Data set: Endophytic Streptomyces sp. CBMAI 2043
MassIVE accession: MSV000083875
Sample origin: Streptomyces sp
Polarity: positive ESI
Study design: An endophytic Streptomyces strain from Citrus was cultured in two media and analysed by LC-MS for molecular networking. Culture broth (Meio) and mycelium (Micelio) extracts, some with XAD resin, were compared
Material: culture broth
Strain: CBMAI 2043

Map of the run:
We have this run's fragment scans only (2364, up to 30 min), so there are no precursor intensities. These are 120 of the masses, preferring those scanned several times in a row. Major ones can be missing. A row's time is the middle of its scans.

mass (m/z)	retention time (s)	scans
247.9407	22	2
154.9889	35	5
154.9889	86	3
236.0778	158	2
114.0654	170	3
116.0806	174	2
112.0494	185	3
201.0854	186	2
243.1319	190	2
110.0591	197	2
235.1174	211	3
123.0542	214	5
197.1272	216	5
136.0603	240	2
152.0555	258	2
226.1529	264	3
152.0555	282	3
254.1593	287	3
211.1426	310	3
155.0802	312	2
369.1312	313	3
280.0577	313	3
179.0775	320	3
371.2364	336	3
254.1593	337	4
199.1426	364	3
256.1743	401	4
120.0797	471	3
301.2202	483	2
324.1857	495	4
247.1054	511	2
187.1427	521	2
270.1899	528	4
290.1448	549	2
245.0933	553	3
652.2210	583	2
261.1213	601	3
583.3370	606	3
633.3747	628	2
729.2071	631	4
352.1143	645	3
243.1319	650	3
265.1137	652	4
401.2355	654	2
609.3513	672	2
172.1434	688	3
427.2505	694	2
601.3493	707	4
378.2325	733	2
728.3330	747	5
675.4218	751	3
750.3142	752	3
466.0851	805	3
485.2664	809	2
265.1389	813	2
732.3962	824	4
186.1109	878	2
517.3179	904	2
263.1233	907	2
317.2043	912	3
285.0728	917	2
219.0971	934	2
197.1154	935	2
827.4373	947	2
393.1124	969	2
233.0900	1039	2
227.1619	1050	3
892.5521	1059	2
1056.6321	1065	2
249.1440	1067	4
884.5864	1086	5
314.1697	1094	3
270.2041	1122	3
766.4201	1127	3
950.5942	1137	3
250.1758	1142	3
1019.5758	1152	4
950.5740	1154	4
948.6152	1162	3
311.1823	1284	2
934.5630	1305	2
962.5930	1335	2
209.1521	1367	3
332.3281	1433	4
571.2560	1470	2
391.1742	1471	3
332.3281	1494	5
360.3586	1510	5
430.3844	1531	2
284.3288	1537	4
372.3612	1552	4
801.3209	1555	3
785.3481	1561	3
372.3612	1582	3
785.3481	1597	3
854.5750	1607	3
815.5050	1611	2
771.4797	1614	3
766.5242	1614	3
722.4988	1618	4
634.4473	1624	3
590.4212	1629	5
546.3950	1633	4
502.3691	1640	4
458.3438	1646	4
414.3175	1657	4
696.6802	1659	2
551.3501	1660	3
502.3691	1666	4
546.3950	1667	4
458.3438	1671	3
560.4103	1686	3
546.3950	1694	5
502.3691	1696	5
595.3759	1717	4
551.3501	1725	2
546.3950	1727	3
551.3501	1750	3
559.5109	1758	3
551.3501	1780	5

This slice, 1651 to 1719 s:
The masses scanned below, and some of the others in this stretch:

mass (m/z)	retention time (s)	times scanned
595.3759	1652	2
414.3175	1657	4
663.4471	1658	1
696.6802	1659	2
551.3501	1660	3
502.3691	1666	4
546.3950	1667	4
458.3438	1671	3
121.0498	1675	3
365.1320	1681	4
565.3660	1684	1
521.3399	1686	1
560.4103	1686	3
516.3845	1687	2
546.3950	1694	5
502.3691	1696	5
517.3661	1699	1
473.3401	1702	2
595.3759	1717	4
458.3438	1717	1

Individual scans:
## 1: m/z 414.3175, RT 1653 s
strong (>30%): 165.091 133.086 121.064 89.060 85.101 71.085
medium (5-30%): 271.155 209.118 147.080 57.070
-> [M+NH4]+ of C23H40O5; a weak lead is nonoxynol 4, CCCCCCCCCc1ccc(OCCOCCOCCOCCO)cc1 or something close to it.
Fragment ions: m/z 271.155 C14H23O5+; m/z 209.118 C12H17O3+; m/z 165.091 C10H13O2+; m/z 147.080 C10H11O+; m/z 121.064 C8H9O+; m/z 85.101 C6H13+; m/z 71.085 C5H11+; m/z 57.070 C4H9+

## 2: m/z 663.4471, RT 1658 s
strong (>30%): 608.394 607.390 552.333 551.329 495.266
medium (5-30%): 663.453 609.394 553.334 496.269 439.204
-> C42H63O4P, seen as [M+H]+. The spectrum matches Tris(2,4-di-tert-butylphenyl)phosphate, CC(C)(C)c1ccc(OP(=O)(Oc2ccc(C(C)(C)C)cc2C(C)(C)C)Oc2ccc(C(C)(C)C)cc2C(C)(C)C)c(C(C)(C)C)c1 (MSI level 2). Belongs to Organic acids and derivatives / Organic phosphoric acids and derivatives.
Fragment ions: m/z 663.453 C42H64O4P+ precursor; m/z 607.390 C38H56O4P+; m/z 551.329 C34H48O4P+; m/z 495.266 C30H40O4P+; m/z 439.204 C26H32O4P+

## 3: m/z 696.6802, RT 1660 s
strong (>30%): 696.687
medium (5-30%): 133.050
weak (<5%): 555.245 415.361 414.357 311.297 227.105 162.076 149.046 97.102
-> Best ion formula, uncertain: C44H90NO4+.

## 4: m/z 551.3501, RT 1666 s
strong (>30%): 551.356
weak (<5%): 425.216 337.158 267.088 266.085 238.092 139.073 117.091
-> The ion is C29H52NaO8+. Another ion of the same compound would help confirm this.

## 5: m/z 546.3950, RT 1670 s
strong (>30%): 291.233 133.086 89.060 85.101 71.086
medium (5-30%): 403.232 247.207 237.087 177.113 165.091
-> [M+NH4]+ of C29H52O8; a weak lead is CCCCCCCCCc1ccc(OCCOCCOCCOCCOCCOCCOCCO)cc1 or something close to it. Class: Benzene and substituted derivatives.
Possible structures for C29H52O8 [M+NH4]+ (probability): CCCCCCCCCc1ccc(OCCOCCOCCOCCOCCOCCOCCO)cc1 0.22; CCCCCCC(C)(C)c1ccc(OCCOCCOCCOCCOCCOCCOCCO)cc1 0.18; not listed 0.60
Fragment ions: m/z 403.232 C20H35O8+; m/z 291.233 C19H31O2+; m/z 247.207 C17H27O+; m/z 165.091 C10H13O2+; m/z 85.101 C6H13+; m/z 71.086 C5H11+

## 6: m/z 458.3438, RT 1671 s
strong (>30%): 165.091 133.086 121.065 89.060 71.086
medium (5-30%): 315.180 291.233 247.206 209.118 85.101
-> Ion C25H48NO6+, likely [M+NH4]+ of C25H44O6; structure open. Class: Benzene and substituted derivatives.
Possible structures for C25H44O6 [M+NH4]+ (probability): CCCCCCC(C)(C)c1ccc(OCCOCCOCCOCCOCCO)cc1 0.28; CCCCCCCCCc1ccc(OCCOCCOCCOCCOCCO)cc1 0.14; not listed 0.58
Fragment ions: m/z 315.180 C16H27O6+; m/z 247.206 C17H27O+; m/z 209.118 C12H17O3+; m/z 165.091 C10H13O2+; m/z 121.065 C8H9O+; m/z 85.101 C6H13+; m/z 71.086 C5H11+

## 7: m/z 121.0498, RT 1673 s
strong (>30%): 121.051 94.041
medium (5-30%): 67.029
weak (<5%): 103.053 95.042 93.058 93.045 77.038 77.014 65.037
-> Likely Purine, c1ncc2nc[nH]c2n1 (C5H4N4, [M+H]+).
Possible structures for C5H4N4 [M+H]+ (probability): Purine, c1ncc2nc[nH]c2n1 0.83; not listed 0.17
Fragment ions: m/z 121.051 C5H5N4+ precursor; m/z 94.041 C4H4N3+; m/z 77.014 C4HN2+; m/z 67.029 C3H3N2+

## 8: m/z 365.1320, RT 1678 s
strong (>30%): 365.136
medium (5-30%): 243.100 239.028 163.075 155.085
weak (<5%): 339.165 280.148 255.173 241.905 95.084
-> Best ion formula, uncertain: C20H22NaO5+.
Fragment ions: m/z 365.136 C20H22NaO5+ precursor; m/z 280.148 C19H20O2+•; m/z 243.100 C13H16NaO3+; m/z 163.075 C10H11O2+; m/z 155.085 C12H11+

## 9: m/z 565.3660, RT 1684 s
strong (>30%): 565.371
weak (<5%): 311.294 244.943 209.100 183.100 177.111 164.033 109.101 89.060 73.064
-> Ion C30H54NaO8+, likely [M+Na]+ of C30H54O8; structure open. Another ion of the same compound would help confirm this.
Fragment ions: m/z 565.371 C30H54NaO8+ precursor; m/z 311.294 C20H39O2+; m/z 183.100 C8H16NaO3+; m/z 109.101 C8H13+; m/z 73.064 C4H9O+

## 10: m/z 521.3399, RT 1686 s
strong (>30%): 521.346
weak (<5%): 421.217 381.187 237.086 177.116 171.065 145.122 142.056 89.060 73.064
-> The ion is C28H50NaO7+. Another ion of the same compound would help confirm this.

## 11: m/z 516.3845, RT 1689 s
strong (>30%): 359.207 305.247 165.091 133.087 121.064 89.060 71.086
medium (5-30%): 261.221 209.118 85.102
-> [M+NH4]+ of C28H50O7; a weak lead is CCCCCCCCCCc1ccc(OCCOCCOCCOCCOCCOCCO)cc1 or something close to it.
Possible structures for C28H50O7 [M+NH4]+ (probability): CCCCCCCCCCc1ccc(OCCOCCOCCOCCOCCOCCO)cc1 0.30; CCCCCCCC(C)(C)c1ccc(OCCOCCOCCOCCOCCOCCO)cc1 (in silico) 0.03; not listed 0.67
Fragment ions: m/z 359.207 C18H31O7+; m/z 261.221 C18H29O+; m/z 209.118 C12H17O3+; m/z 165.091 C10H13O2+; m/z 85.102 C6H13+; m/z 71.086 C5H11+

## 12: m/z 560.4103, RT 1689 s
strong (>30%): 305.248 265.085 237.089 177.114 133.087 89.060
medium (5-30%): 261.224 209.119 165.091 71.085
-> Elutes with scan 9, and the two masses fit one molecule, C30H54O8, as [M+Na]+ there and [M+NH4]+ here. The ion is then C30H58NO8+.
Fragment ions: m/z 305.248 C20H33O2+; m/z 209.119 C15H15N+•; m/z 165.091 C10H13O2+

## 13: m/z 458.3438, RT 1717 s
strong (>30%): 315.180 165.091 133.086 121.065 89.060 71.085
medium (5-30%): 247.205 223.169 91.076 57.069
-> [M+NH4]+ of C25H44O6; a weak lead is CCCCCCCCCc1ccc(OCCOCCOCCOCCOCCO)cc1 or something close to it.
Possible structures for C25H44O6 [M+NH4]+ (probability): CCCCCCCCCc1ccc(OCCOCCOCCOCCOCCO)cc1 0.17; CCCCCCC(C)(C)c1ccc(OCCOCCOCCOCCOCCO)cc1 0.13; not listed 0.70
Fragment ions: m/z 315.180 C16H27O6+; m/z 247.205 C17H27O+; m/z 223.169 C14H23O2+; m/z 165.091 C10H13O2+; m/z 121.065 C8H9O+; m/z 91.076 C4H11O2+; m/z 57.069 C4H9+

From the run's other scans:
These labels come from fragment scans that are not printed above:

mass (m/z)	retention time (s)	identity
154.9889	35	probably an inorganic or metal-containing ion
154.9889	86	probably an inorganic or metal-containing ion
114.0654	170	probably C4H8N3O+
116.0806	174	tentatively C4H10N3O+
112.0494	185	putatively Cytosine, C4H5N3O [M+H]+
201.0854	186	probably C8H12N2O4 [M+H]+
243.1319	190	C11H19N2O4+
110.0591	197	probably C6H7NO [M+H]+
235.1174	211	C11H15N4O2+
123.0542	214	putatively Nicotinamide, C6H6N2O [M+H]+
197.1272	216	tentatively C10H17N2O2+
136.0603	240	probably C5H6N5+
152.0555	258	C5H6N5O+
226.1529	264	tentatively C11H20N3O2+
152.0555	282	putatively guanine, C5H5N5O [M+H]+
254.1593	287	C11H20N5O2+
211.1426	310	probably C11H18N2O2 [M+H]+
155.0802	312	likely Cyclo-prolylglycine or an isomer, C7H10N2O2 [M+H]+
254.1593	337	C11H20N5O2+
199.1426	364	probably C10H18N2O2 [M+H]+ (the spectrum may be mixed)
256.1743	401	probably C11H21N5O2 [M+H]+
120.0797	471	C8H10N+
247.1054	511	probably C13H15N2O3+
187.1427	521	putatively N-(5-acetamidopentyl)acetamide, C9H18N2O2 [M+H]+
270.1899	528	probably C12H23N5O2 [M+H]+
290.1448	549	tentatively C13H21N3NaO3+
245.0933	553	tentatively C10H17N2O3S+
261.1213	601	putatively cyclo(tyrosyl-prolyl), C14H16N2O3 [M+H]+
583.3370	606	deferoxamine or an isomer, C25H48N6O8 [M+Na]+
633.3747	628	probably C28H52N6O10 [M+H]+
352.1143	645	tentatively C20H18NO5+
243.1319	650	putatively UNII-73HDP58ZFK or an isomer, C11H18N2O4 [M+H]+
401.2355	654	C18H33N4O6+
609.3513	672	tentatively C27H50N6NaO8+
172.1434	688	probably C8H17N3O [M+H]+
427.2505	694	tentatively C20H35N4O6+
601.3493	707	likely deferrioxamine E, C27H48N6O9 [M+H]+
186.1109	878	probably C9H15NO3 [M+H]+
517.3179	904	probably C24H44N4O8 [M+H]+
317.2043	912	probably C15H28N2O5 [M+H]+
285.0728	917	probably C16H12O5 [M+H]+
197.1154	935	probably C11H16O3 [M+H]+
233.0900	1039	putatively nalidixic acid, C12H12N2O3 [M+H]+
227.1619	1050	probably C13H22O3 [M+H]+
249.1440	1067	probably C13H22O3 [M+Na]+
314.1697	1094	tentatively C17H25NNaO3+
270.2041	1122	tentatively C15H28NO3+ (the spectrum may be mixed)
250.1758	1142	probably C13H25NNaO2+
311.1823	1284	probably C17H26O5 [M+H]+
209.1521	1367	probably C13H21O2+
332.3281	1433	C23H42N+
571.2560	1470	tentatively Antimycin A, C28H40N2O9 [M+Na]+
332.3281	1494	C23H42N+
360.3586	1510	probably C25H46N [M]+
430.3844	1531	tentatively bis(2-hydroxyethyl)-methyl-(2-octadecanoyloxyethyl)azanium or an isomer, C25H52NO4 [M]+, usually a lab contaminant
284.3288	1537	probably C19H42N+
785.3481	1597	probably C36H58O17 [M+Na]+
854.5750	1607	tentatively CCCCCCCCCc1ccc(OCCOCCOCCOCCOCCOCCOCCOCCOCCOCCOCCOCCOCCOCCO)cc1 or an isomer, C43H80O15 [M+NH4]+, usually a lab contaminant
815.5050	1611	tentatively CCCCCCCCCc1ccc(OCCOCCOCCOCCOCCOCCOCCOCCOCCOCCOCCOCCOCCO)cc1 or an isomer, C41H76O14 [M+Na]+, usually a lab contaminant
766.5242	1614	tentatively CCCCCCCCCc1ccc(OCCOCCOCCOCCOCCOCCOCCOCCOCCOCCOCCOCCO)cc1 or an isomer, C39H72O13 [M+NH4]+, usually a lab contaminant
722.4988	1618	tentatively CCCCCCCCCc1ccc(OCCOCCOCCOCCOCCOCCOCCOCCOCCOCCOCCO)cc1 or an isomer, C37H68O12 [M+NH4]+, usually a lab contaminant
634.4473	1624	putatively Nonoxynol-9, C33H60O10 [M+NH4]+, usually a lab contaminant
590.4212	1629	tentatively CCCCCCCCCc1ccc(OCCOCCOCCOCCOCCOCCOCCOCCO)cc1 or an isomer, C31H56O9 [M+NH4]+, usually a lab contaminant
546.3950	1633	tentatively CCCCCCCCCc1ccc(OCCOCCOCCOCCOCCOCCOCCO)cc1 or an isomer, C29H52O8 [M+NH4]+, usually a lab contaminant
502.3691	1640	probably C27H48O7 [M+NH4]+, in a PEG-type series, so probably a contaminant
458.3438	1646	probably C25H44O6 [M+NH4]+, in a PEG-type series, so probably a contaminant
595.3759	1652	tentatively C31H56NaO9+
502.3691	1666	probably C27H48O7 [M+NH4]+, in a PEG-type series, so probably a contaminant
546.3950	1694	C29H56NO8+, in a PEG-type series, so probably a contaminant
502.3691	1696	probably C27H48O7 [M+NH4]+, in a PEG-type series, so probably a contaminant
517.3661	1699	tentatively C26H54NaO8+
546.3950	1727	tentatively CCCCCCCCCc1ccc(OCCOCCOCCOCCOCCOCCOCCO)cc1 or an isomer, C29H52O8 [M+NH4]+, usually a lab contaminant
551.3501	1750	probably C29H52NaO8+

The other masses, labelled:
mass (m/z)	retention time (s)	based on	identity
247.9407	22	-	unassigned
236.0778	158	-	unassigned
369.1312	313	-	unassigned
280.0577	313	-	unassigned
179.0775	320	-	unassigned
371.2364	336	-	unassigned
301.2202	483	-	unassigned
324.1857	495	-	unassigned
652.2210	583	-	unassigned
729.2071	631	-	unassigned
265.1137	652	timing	probably [M+Na]+ of the molecule that gives 243.1319 (putatively UNII-73HDP58ZFK or an isomer)
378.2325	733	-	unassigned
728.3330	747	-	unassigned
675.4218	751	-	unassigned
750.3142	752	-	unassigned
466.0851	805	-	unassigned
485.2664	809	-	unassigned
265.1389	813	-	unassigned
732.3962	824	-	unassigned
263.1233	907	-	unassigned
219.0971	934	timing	probably [M+Na]+ of the molecule that gives 197.1154 (C11H16O3)
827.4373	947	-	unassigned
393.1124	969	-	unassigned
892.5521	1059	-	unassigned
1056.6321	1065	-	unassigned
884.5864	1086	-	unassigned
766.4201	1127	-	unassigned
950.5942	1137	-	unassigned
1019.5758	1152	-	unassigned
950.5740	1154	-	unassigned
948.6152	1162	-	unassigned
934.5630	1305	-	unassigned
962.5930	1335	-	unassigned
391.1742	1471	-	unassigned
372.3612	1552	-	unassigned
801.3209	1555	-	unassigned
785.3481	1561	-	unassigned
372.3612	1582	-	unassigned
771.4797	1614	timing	probably [M+Na]+ of the molecule that gives 766.5242 (C39H72O13), usually a lab contaminant
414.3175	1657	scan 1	tentatively nonoxynol 4 or an isomer, C23H40O5 [M+NH4]+, usually a lab contaminant
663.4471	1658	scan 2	putatively Tris(2,4-di-tert-butylphenyl)phosphate, C42H63O4P [M+H]+, usually a lab contaminant
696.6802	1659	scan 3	tentatively C44H90NO4+
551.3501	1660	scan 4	probably C29H52NaO8+
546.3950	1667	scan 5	tentatively CCCCCCCCCc1ccc(OCCOCCOCCOCCOCCOCCOCCO)cc1 or an isomer, C29H52O8 [M+NH4]+, usually a lab contaminant
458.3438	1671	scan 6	probably C25H44O6 [M+NH4]+, in a PEG-type series, so probably a contaminant
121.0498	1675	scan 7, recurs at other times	likely Purine, C5H4N4 [M+H]+ (perhaps background, or a peak's tail)
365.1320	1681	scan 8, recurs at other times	tentatively C20H22NaO5+ (perhaps background, or a peak's tail)
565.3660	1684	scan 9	probably C30H54O8 [M+Na]+
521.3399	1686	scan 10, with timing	probably [M+Na]+ of the molecule that gives 516.3845 (tentatively CCCCCCCCCCc1ccc(OCCOCCOCCOCCOCCOCCO)cc1 or an isomer), usually a lab contaminant
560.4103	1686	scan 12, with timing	probably [M+NH4]+ of the molecule that gives 565.3660 (C30H54O8)
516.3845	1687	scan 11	tentatively CCCCCCCCCCc1ccc(OCCOCCOCCOCCOCCOCCO)cc1 or an isomer, C28H50O7 [M+NH4]+, usually a lab contaminant
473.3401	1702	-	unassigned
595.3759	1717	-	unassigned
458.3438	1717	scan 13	tentatively CCCCCCCCCc1ccc(OCCOCCOCCOCCOCCO)cc1 or an isomer, C25H44O6 [M+NH4]+, usually a lab contaminant
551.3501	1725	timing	probably [M+Na]+ of the molecule that gives 546.3950 (tentatively CCCCCCCCCc1ccc(OCCOCCOCCOCCOCCOCCOCCO)cc1 or an isomer), usually a lab contaminant
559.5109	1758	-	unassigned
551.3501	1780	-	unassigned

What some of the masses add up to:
- At 650 s, 2 masses probably come from one molecule, putatively UNII-73HDP58ZFK or an isomer (C11H18N2O4): 243.1319 [M+H]+ and 265.1137 [M+Na]+.
- At 935 s, 2 masses probably come from one molecule, C11H16O3: 197.1154 [M+H]+ and 219.0971 [M+Na]+.
- At 1614 s, 2 masses probably come from one molecule, tentatively CCCCCCCCCc1ccc(OCCOCCOCCOCCOCCOCCOCCOCCOCCOCCOCCOCCO)cc1 or an isomer (C39H72O13), usually a lab contaminant: 766.5242 [M+NH4]+ and 771.4797 [M+Na]+.
- At 1684 s, 2 masses probably come from one molecule, C30H54O8: 565.3660 [M+Na]+ and 560.4103 [M+NH4]+.
- At 1687 s, 2 masses probably come from one molecule, tentatively CCCCCCCCCCc1ccc(OCCOCCOCCOCCOCCOCCO)cc1 or an isomer (C28H50O7), usually a lab contaminant: 516.3845 [M+NH4]+ and 521.3399 [M+Na]+.
- At 1727 s, 2 masses probably come from one molecule, tentatively CCCCCCCCCc1ccc(OCCOCCOCCOCCOCCOCCOCCO)cc1 or an isomer (C29H52O8), usually a lab contaminant: 546.3950 [M+NH4]+ and 551.3501 [M+Na]+.